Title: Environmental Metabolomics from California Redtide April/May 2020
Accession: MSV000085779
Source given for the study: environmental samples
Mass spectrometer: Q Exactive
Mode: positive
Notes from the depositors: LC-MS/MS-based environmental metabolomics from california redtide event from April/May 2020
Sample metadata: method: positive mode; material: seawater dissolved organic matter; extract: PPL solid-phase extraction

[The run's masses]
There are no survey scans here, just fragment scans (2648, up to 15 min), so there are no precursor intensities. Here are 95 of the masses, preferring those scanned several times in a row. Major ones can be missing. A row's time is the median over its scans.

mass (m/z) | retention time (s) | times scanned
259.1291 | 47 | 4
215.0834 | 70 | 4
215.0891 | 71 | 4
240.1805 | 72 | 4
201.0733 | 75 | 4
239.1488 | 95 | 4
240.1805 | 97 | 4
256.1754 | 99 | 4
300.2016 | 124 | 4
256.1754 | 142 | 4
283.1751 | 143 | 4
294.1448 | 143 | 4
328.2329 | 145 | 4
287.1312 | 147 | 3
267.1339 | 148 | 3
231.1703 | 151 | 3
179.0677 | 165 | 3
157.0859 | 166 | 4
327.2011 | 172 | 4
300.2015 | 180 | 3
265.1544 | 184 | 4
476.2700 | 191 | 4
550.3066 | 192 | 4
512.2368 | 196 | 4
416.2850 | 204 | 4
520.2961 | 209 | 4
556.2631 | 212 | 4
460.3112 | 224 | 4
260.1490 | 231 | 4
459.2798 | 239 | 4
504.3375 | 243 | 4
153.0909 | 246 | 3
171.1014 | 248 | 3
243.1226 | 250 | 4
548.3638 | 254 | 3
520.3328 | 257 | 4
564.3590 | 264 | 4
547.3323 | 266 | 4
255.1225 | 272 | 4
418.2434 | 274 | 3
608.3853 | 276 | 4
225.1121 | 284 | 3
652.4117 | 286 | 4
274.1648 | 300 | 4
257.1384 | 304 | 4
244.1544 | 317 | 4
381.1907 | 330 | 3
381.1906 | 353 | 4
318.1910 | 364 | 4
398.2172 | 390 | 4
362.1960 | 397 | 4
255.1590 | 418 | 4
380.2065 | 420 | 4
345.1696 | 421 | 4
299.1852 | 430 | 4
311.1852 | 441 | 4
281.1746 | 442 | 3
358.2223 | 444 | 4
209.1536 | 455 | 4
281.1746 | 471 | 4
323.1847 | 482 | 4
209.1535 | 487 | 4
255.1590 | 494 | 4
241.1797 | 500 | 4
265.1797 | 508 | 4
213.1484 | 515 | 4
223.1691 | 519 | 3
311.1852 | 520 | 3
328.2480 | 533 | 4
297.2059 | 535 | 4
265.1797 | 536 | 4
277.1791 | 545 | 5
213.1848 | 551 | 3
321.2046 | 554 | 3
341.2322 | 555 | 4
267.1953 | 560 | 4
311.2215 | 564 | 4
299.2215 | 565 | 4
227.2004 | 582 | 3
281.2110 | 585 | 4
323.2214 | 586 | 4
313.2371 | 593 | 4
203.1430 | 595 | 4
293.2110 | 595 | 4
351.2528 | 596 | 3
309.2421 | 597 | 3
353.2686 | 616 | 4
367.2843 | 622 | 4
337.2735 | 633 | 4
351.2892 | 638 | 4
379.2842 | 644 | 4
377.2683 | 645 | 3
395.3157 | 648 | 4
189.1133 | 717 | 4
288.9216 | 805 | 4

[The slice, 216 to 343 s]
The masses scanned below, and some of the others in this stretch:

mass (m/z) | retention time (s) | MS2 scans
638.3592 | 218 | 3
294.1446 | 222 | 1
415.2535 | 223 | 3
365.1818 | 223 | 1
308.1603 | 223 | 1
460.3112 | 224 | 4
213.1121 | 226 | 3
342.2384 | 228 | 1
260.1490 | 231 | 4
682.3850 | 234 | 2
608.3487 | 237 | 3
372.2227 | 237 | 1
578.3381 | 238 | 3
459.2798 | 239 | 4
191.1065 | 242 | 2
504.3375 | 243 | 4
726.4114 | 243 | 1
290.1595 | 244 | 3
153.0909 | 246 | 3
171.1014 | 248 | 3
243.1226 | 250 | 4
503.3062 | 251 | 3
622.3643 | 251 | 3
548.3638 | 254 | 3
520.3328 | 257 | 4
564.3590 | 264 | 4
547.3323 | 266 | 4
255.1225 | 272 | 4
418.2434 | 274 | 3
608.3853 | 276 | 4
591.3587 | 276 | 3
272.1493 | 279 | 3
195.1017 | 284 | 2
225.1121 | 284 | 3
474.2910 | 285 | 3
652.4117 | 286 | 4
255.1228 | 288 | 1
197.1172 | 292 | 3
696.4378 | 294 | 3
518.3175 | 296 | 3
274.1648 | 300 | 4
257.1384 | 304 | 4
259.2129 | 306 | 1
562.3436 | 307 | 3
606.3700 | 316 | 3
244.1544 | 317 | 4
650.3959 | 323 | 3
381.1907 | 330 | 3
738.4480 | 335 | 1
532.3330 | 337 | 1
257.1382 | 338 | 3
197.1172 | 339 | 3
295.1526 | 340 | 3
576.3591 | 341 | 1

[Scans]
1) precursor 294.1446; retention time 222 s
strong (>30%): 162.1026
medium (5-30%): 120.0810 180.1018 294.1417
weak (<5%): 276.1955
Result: Likely formula C14H19N3O4 ([M+H]+, ion C14H20N3O4+). (p = 0.91).
Fragment ions: 180.1018: C10H14NO2+; 162.1026: C9H12N3+; 120.0810: C8H10N+

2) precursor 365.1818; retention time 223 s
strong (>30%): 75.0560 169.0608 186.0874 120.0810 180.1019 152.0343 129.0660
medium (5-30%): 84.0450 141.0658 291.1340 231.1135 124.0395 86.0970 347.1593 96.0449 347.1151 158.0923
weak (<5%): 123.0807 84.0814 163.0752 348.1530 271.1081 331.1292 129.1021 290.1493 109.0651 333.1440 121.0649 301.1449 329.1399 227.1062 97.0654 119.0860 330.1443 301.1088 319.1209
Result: Likely formula C17H24N4O5 ([M+H]+, ion C17H25N4O5+). (p = 0.99). Class: Carboxylic acids and derivatives.
Structure candidates for C17H24N4O5 [M+H]+, most likely first: COC(=O)C(Cc1ccccc1)NC(=O)C(CCC(N)=O)NC(=O)CN (in silico): 16%; other: 84%
Fragment ions: 291.1340: C15H19N2O4+ (C2H6N2O lost); 271.1081: C15H15N2O3+; 231.1135: C13H15N2O2+; 186.0874: C7H12N3O3+; 180.1019: C10H14NO2+; 169.0608: C7H9N2O3+; 163.0752: C10H11O2+; 158.0923: C6H12N3O2+; 152.0343: C7H6NO3+; 141.0658: C6H9N2O2+; 129.1021: C6H13N2O+; 129.0660: C5H9N2O2+; 124.0395: C6H6NO2+; 120.0810: C8H10N+; 96.0449: C5H6NO+; 86.0970: C5H12N+; 84.0814: C5H10N+; 84.0450: C4H6NO+; 75.0560: C2H7N2O+

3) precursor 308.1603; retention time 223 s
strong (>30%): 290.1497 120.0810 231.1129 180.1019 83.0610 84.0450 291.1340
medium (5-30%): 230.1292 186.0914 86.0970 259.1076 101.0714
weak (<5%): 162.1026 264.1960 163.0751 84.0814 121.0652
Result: Likely formula C15H21N3O4 ([M+H]+, ion C15H22N3O4+). (p = 0.98).
Structure candidates for C15H21N3O4 [M+H]+, most likely first: COC(=O)C(Cc1ccccc1)NC(=O)C(N)CCC(N)=O (in silico): 21%; other: 79%
Fragment ions: 291.1340: C15H19N2O4+ (NH3 lost); 290.1497: C15H20N3O3+ (H2O lost); 259.1076: C14H15N2O3+; 231.1129: C13H15N2O2+ (C2H7NO2 lost); 230.1292: C13H16N3O+ (C2H6O3 lost); 186.0914: C12H12NO+; 180.1019: C10H14NO2+; 162.1026: C9H12N3+; 120.0810: C8H10N+; 101.0714: C4H9N2O+; 86.0970: C5H12N+; 84.0450: C4H6NO+; 83.0610: C4H7N2+

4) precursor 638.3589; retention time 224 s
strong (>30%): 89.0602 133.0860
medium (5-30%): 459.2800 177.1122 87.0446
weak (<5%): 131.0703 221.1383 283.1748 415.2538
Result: Likely formula C26H52O16 ([M+NH4]+, ion C26H56NO16+). (p = 0.97).
Structure candidates for C26H52O16 [M+NH4]+, most likely first: OCCOCCOCCOCCOCCOCCOCCOCCOCCOCCOC1OC(CO)C(O)C(O)C1O (in silico): 18%; OCCOCCOCCOCCOCCOCCOCCOCCOCCOCCOCC1OC(O)C(O)C(O)C1O: 4%; other: 78%
Fragment ions: 459.2800: C20H43O11+; 177.1122: C8H17O4+; 89.0602: C4H9O2+; 87.0446: C4H7O2+

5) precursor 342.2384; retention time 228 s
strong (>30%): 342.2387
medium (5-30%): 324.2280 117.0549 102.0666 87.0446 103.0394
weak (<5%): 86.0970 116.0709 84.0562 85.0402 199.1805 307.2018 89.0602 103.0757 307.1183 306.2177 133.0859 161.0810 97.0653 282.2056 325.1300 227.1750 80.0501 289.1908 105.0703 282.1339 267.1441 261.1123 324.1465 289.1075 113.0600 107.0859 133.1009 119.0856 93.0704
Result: Likely formula C17H31N3O4 ([M+H]+, ion C17H32N3O4+). (p = 0.84).
Fragment ions: 342.2387: C17H32N3O4+ (precursor); 324.2280: C17H30N3O3+ (H2O lost); 307.2018: C17H27N2O3+ (H2O + NH3 lost); 306.2177: C17H28N3O2+ (2 H2O lost); 199.1805: C11H23N2O+; 161.0810: C7H13O4+; 117.0549: C5H9O3+; 116.0709: C5H10NO2+; 103.0757: C5H11O2+; 103.0394: C4H7O3+; 102.0666: C3H8N3O+; 97.0653: C6H9O+; 87.0446: C4H7O2+; 86.0970: C5H12N+; 85.0402: C3H5N2O+; 84.0562: C3H6N3+

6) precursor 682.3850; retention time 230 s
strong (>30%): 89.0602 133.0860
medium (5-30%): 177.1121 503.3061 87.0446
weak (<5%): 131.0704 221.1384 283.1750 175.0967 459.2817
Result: Likely formula C28H56O17 ([M+NH4]+, ion C28H60NO17+). (p = 0.94).
Structure candidates for C28H56O17 [M+NH4]+, most likely first: OCCOCCOCCOCCOCCOCCOCCOCCOCCOCCOCCOC1OC(CO)C(O)C(O)C1O (in silico): 16%; other: 84%
Fragment ions: 503.3061: C22H47O12+; 177.1121: C8H17O4+; 89.0602: C4H9O2+; 87.0446: C4H7O2+

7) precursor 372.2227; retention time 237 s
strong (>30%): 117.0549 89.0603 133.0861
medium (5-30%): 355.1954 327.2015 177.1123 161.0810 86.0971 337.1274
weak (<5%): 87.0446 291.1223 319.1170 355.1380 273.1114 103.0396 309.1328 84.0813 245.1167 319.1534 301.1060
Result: Ion formula C15H34NO9+; adduct and structure open. (p = 1.00).
Fragment ions: 327.2015: C14H31O8+ (CH3NO lost); 177.1123: C8H17O4+; 161.0810: C7H13O4+; 117.0549: C5H9O3+; 89.0603: C4H9O2+; 87.0446: C4H7O2+

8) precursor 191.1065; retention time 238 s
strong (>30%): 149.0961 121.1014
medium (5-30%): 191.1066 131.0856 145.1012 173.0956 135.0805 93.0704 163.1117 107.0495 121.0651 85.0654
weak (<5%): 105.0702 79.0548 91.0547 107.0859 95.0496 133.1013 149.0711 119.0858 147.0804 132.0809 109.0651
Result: Ion formula C12H15O2+; adduct and structure open. May be an in-source fragment. (p = 1.00).
Fragment ions: 191.1066: C12H15O2+ (precursor); 173.0956: C12H13O+ (H2O lost); 163.1117: C11H15O+ (CO lost); 145.1012: C11H13+ (CH2O2 lost); 131.0856: C10H11+ (C2H4O2 lost); 121.0651: C8H9O+ (C4H6O lost); 107.0495: C7H7O+ (C5H8O lost); 105.0702: C8H9+ (C4H6O2 lost); 93.0704: C7H9+ (C5H6O2 lost); 85.0654: C5H9O+; 79.0548: C6H7+

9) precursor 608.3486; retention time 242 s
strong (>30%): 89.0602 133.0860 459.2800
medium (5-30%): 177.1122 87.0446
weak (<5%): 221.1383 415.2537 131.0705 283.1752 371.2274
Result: Likely formula C25H50O15 ([M+NH4]+, ion C25H54NO15+). (p = 0.93).
Structure candidates for C25H50O15 [M+NH4]+, most likely first: OCCOCCOCCOCCOCCOCCOCCOCCOCCOCCOC1OCC(O)C(O)C1O (in silico): 13%; OCCOCCOCCOCCOCCOCCOCCOCCOCCOCCOC1OC(CO)C(O)C1O (in silico): 6%; O=C(O)OCCOCCOCCOCCOCCOCCOCCOCCOCCOCCOCCOCCO: 4%; other: 77%
Fragment ions: 459.2800: C20H43O11+; 177.1122: C8H17O4+; 89.0602: C4H9O2+; 87.0446: C4H7O2+

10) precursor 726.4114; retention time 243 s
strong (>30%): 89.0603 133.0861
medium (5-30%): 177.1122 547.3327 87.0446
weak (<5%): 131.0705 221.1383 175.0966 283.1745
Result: Likely formula C30H60O18 ([M+NH4]+, ion C30H64NO18+). (p = 0.91).
Structure candidates for C30H60O18 [M+NH4]+, most likely first: OCCOCCOCCOCCOCCOCCOCCOCCOCCOCCOCCOCCOC1OC(CO)C(O)C(O)C1O (in silico): 18%; other: 82%
Fragment ions: 547.3327: C24H51O13+; 177.1122: C8H17O4+; 131.0705: C6H11O3+; 89.0603: C4H9O2+; 87.0446: C4H7O2+

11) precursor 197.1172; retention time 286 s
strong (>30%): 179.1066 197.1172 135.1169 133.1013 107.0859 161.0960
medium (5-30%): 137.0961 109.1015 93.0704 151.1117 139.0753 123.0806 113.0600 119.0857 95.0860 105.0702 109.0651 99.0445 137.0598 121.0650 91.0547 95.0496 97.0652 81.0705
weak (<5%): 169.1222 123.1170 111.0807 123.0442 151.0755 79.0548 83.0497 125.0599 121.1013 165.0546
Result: C11H16O3, seen as [M+H]+. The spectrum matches Loliolide, CC1(C)CC(O)CC2(C)OC(=O)C=C12 (MSI level 2).
Fragment ions: 197.1172: C11H17O3+ (precursor); 179.1066: C11H15O2+ (H2O lost); 169.1222: C10H17O2+ (CO lost); 161.0960: C11H13O+ (2 H2O lost); 151.1117: C10H15O+ (CH2O2 lost); 151.0755: C9H11O2+ (C2H6O lost); 137.0598: C8H9O2+ (C3H8O lost); 123.1170: C9H15+ (C2H2O3 lost); 123.0442: C7H7O2+ (C4H10O lost); 121.0650: C8H9O+ (C3H8O2 lost); 119.0857: C9H11+ (C2H6O3 lost); 113.0600: C6H9O2+ (C5H8O lost); 109.1015: C8H13+ (C3H4O3 lost); 109.0651: C7H9O+ (C4H8O2 lost); 107.0859: C8H11+ (C3H6O3 lost); 105.0702: C8H9+ (C3H8O3 lost); 99.0445: C5H7O2+ (C6H10O lost); 95.0860: C7H11+; 95.0496: C6H7O+; 93.0704: C7H9+; 91.0547: C7H7+; 83.0497: C5H7O+; 81.0705: C6H9+; 79.0548: C6H7+

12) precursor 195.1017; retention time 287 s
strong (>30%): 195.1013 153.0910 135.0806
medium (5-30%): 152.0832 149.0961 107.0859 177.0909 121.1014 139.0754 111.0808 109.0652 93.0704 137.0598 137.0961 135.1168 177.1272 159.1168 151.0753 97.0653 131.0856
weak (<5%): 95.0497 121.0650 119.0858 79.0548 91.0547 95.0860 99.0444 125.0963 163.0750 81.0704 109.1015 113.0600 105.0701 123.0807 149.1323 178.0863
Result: Ion formula C11H15O3+; adduct and structure open. (p = 1.00).
Fragment ions: 195.1013: C11H15O3+ (precursor); 177.0909: C11H13O2+ (H2O lost); 163.0750: C10H11O2+ (CH4O lost); 153.0910: C9H13O2+ (C2H2O lost); 152.0832: C9H12O2+•; 151.0753: C9H11O2+ (C2H4O lost); 139.0754: C8H11O2+ (C3H4O lost); 137.0598: C8H9O2+ (C3H6O lost); 131.0856: C10H11+ (CH2O2 + H2O lost); 125.0963: C8H13O+ (C3H2O2 lost); 121.0650: C8H9O+ (C3H6O2 lost); 119.0858: C9H11+ (C2H4O3 lost); 113.0600: C6H9O2+ (C5H6O lost); 111.0808: C7H11O+ (C4H4O2 lost); 109.1015: C8H13+ (C3H2O3 lost); 109.0652: C7H9O+ (C4H6O2 lost); 107.0859: C8H11+ (C3H4O3 lost); 105.0701: C8H9+ (C3H6O3 lost); 99.0444: C5H7O2+ (C6H8O lost); 97.0653: C6H9O+ (C5H6O2 lost); 95.0860: C7H11+; 95.0497: C6H7O+; 93.0704: C7H9+; 91.0547: C7H7+; 81.0704: C6H9+; 79.0548: C6H7+

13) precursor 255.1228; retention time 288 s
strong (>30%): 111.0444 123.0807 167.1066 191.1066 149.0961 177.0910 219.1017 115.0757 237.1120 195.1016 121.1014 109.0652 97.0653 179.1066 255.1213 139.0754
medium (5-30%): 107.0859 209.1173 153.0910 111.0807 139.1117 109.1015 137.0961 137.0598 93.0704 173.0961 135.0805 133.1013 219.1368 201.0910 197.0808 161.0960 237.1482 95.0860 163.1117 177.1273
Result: Ion formula C13H19O5+; adduct and structure open. (p = 1.00).
Fragment ions: 255.1213: C13H19O5+ (precursor); 237.1120: C13H17O4+ (H2O lost); 219.1017: C13H15O3+ (2 H2O lost); 209.1173: C12H17O3+ (CH2O2 lost); 201.0910: C13H13O2+ (3 H2O lost); 197.0808: C10H13O4+ (C3H6O lost); 195.1016: C11H15O3+ (C2H4O2 lost); 191.1066: C12H15O2+ (CH2O2 + H2O lost); 179.1066: C11H15O2+ (C2H4O3 lost); 177.1273: C12H17O+ (CH2O4 lost); 177.0910: C11H13O2+ (C2H6O3 lost); 173.0961: C12H13O+; 167.1066: C10H15O2+ (C3H4O3 lost); 163.1117: C11H15O+ (C2H4O4 lost); 161.0960: C11H13O+ (C2H6O4 lost); 153.0910: C9H13O2+; 139.1117: C9H15O+; 139.0754: C8H11O2+; 137.0598: C8H9O2+; 115.0757: C6H11O2+; 111.0807: C7H11O+; 111.0444: C6H7O2+; 109.1015: C8H13+; 109.0652: C7H9O+; 107.0859: C8H11+; 97.0653: C6H9O+; 95.0860: C7H11+; 93.0704: C7H9+

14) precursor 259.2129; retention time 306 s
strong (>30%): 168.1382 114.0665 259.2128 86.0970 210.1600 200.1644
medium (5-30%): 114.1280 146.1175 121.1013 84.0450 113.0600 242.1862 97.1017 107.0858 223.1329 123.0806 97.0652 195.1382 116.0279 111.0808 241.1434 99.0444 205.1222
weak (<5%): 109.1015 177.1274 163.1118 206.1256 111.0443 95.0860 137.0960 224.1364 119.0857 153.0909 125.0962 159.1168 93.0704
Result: Likely formula C12H26N4O2 ([M+H]+, ion C12H27N4O2+). (p = 0.80).
Fragment ions: 259.2128: C12H27N4O2+ (precursor); 242.1862: C12H24N3O2+ (NH3 lost); 210.1600: C11H20N3O+; 200.1644: C11H22NO2+ (CH5N3 lost); 168.1382: C10H18NO+ (C2H9N3O lost); 146.1175: C7H16NO2+; 119.0857: C9H11+; 114.1280: C7H16N+; 114.0665: C4H8N3O+; 113.0600: C6H9O2+; 111.0808: C7H11O+; 111.0443: C6H7O2+; 109.1015: C8H13+; 107.0858: C8H11+; 99.0444: C5H7O2+; 97.1017: C7H13+; 97.0652: C6H9O+; 95.0860: C7H11+; 86.0970: C5H12N+; 84.0450: C4H6NO+

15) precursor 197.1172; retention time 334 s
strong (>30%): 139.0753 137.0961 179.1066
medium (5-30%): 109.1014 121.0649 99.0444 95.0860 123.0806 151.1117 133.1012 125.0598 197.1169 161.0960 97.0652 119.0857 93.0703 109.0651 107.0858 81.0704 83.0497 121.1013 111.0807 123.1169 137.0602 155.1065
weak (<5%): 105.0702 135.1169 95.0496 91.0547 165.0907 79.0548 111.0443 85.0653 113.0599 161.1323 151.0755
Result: Level 3: related to the [M+H-H2O]+ ion of 5-(6-Methyl-6-hydroxyheptyl)furan-2(5H)-one, CC(C)(O)CCCCCC1C=CC(=O)O1, with +O -CH2 (+1.9793 Da). Ion formula C11H17O3+. The formula is firmer than the structure.
Fragment ions: 197.1169: C11H17O3+ (precursor); 179.1066: C11H15O2+ (H2O lost); 161.0960: C11H13O+ (2 H2O lost); 151.1117: C10H15O+ (CH2O2 lost); 151.0755: C9H11O2+ (C2H6O lost); 139.0753: C8H11O2+ (C3H6O lost); 137.0602: C8H9O2+ (C3H8O lost); 125.0598: C7H9O2+ (C4H8O lost); 123.1169: C9H15+ (C2H2O3 lost); 121.0649: C8H9O+ (C3H8O2 lost); 119.0857: C9H11+ (C2H6O3 lost); 113.0599: C6H9O2+ (C5H8O lost); 111.0807: C7H11O+ (C4H6O2 lost); 111.0443: C6H7O2+ (C5H10O lost); 109.1014: C8H13+ (C3H4O3 lost); 109.0651: C7H9O+ (C4H8O2 lost); 107.0858: C8H11+ (C3H6O3 lost); 105.0702: C8H9+ (C3H8O3 lost); 99.0444: C5H7O2+ (C6H10O lost); 97.0652: C6H9O+; 95.0860: C7H11+; 95.0496: C6H7O+; 93.0703: C7H9+; 85.0653: C5H9O+; 83.0497: C5H7O+; 81.0704: C6H9+; 79.0548: C6H7+

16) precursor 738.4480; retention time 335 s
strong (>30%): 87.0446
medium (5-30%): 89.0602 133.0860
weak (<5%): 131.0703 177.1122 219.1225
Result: Likely formula C32H64O17 ([M+NH4]+, ion C32H68NO17+). (p = 0.96).
Structure candidates for C32H64O17 [M+NH4]+, most likely first: CC(=O)OCCOCCOCCOCCOCCOCCOCCOCCOCCOCCOCCOCCOCCOCCOCCO: 44%; other: 56%
Fragment ions: 131.0703: C6H11O3+; 89.0602: C4H9O2+; 87.0446: C4H7O2+

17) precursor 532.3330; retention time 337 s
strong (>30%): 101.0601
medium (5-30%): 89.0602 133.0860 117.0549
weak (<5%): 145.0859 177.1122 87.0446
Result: Likely formula C23H46O12 ([M+NH4]+, ion C23H50NO12+). (p = 0.93).
Structure candidates for C23H46O12 [M+NH4]+, most likely first: COC(=O)CCCOCCOCCOCCOCCOCCOCCOCCOCCOCCO (in silico): 4%; CCOC(=O)CCOCCOCCOCCOCCOCCOCCOCCOCCOCCO: 4%; OCCOCCOCCOCCOCCOCCOCCOCCOCCOCCOCC1CO1: 3%; other: 89%
Fragment ions: 117.0549: C5H9O3+; 101.0601: C5H9O2+; 89.0602: C4H9O2+

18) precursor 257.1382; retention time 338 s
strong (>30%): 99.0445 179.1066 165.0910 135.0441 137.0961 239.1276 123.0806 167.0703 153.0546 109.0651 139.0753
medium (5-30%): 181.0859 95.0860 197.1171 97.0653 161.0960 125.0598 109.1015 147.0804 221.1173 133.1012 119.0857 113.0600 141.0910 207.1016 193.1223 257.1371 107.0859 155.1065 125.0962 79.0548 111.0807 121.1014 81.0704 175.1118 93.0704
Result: Likely formula C13H20O5 ([M+H]+, ion C13H21O5+). (p = 0.85).
Fragment ions: 257.1371: C13H21O5+ (precursor); 239.1276: C13H19O4+ (H2O lost); 221.1173: C13H17O3+ (2 H2O lost); 207.1016: C12H15O3+; 197.1171: C11H17O3+ (C2H4O2 lost); 193.1223: C12H17O2+ (CH2O2 + H2O lost); 181.0859: C10H13O3+ (C3H8O2 lost); 179.1066: C11H15O2+ (C2H6O3 lost); 175.1118: C12H15O+; 167.0703: C9H11O3+ (C4H10O2 lost); 165.0910: C10H13O2+ (C3H8O3 lost); 161.0960: C11H13O+; 155.1065: C9H15O2+; 153.0546: C8H9O3+; 147.0804: C10H11O+; 141.0910: C8H13O2+; 139.0753: C8H11O2+; 135.0441: C8H7O2+; 125.0962: C8H13O+; 125.0598: C7H9O2+; 119.0857: C9H11+; 113.0600: C6H9O2+; 111.0807: C7H11O+; 109.1015: C8H13+; 109.0651: C7H9O+; 107.0859: C8H11+; 99.0445: C5H7O2+; 97.0653: C6H9O+; 95.0860: C7H11+; 93.0704: C7H9+; 81.0704: C6H9+; 79.0548: C6H7+

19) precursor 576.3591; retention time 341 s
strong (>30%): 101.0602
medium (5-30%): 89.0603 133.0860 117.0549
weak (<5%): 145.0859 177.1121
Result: Likely formula C25H50O13 ([M+NH4]+, ion C25H54NO13+). (p = 0.97).
Structure candidates for C25H50O13 [M+NH4]+, most likely first: COC(=O)CCCOCCOCCOCCOCCOCCOCCOCCOCCOCCOCCO (in silico): 7%; CCOC(=O)CCOCCOCCOCCOCCOCCOCCOCCOCCOCCOCCO: 5%; COCCOCCOCCOCCOCCOCCOCCOCCOCCOCCOCCC(=O)OC: 3%; other: 85%
Fragment ions: 117.0549: C5H9O3+; 101.0602: C5H9O2+; 89.0603: C4H9O2+

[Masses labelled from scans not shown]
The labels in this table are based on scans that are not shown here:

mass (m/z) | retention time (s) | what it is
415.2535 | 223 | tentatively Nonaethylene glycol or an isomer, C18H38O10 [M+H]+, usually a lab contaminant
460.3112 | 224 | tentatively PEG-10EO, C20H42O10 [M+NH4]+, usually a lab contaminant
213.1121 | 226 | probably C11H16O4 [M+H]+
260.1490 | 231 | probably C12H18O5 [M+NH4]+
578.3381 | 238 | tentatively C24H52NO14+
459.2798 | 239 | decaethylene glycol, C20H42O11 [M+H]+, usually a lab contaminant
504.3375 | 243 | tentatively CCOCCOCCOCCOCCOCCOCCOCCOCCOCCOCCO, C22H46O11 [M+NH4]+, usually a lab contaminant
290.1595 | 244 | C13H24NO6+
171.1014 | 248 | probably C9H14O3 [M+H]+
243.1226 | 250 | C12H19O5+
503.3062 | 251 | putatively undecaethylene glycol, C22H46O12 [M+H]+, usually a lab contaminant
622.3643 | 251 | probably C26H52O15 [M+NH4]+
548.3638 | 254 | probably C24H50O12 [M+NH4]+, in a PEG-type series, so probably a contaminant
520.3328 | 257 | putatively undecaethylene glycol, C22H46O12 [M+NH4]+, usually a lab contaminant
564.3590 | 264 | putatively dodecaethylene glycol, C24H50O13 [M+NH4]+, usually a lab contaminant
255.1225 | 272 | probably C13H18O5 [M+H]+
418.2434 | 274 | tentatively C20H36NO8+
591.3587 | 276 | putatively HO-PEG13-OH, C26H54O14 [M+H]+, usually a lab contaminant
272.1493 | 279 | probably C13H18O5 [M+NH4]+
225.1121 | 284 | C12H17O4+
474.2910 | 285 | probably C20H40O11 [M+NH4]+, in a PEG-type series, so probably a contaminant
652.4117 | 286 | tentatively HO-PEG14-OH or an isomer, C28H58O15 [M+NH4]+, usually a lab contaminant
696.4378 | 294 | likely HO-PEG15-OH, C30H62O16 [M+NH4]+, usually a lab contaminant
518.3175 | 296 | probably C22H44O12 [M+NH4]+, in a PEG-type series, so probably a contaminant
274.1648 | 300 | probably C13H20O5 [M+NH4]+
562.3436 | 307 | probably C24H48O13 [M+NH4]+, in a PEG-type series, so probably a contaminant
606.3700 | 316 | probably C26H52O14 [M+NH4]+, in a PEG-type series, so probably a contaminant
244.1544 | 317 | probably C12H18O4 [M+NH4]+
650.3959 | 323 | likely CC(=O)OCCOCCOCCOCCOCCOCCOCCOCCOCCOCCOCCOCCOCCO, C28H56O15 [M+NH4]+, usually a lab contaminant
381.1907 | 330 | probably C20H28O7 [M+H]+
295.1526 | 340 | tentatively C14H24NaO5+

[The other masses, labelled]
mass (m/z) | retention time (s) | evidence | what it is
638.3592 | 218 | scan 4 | probably C26H52O16 [M+NH4]+, in a PEG-type series, so probably a contaminant
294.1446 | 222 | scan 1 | probably C14H19N3O4 [M+H]+
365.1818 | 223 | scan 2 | probably C17H24N4O5 [M+H]+
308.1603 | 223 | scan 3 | probably C15H21N3O4 [M+H]+
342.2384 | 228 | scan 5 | probably C17H31N3O4 [M+H]+
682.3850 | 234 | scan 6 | probably C28H56O17 [M+NH4]+, in a PEG-type series, so probably a contaminant
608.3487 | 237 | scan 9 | probably C25H50O15 [M+NH4]+
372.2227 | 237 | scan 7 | C15H34NO9+, in a PEG-type series, so probably a contaminant
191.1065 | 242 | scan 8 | C12H15O2+
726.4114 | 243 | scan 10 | probably C30H60O18 [M+NH4]+, in a PEG-type series, so probably a contaminant
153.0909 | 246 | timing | probably [M+H-H2O]+ of the molecule that gives 171.1014 (C9H14O3)
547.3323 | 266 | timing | probably [M+H]+ of the molecule that gives 564.3590 (putatively dodecaethylene glycol), usually a lab contaminant
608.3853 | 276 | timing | probably [M+NH4]+ of the molecule that gives 591.3587 (putatively HO-PEG13-OH), usually a lab contaminant
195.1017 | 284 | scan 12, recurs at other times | C11H15O3+ (perhaps background, or a peak's tail)
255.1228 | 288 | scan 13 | C13H19O5+
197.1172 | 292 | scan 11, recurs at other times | putatively Loliolide, C11H16O3 [M+H]+ (perhaps background, or a peak's tail)
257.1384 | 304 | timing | probably [M+H]+ of the molecule that gives 274.1648 (C13H20O5)
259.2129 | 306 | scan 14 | probably C12H26N4O2 [M+H]+
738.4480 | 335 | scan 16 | probably C32H64O17 [M+NH4]+, in a PEG-type series, so probably a contaminant
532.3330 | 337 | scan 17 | probably C23H46O12 [M+NH4]+, in a PEG-type series, so probably a contaminant
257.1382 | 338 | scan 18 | probably C13H20O5 [M+H]+
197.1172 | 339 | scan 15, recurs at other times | C11H17O3+ (perhaps background, or a peak's tail)
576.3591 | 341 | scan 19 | probably C25H50O13 [M+NH4]+, in a PEG-type series, so probably a contaminant

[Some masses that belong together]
- At 248 s, 2 masses probably come from one molecule, C9H14O3: 171.1014 [M+H]+ and 153.0909 [M+H-H2O]+.
- At 264 s, 2 masses probably come from one molecule, putatively dodecaethylene glycol (C24H50O13), usually a lab contaminant: 564.3590 [M+NH4]+ and 547.3323 [M+H]+.
- At 276 s, 2 masses probably come from one molecule, putatively HO-PEG13-OH (C26H54O14), usually a lab contaminant: 591.3587 [M+H]+ and 608.3853 [M+NH4]+.
- At 300 s, 2 masses probably come from one molecule, C13H20O5: 274.1648 [M+NH4]+ and 257.1384 [M+H]+.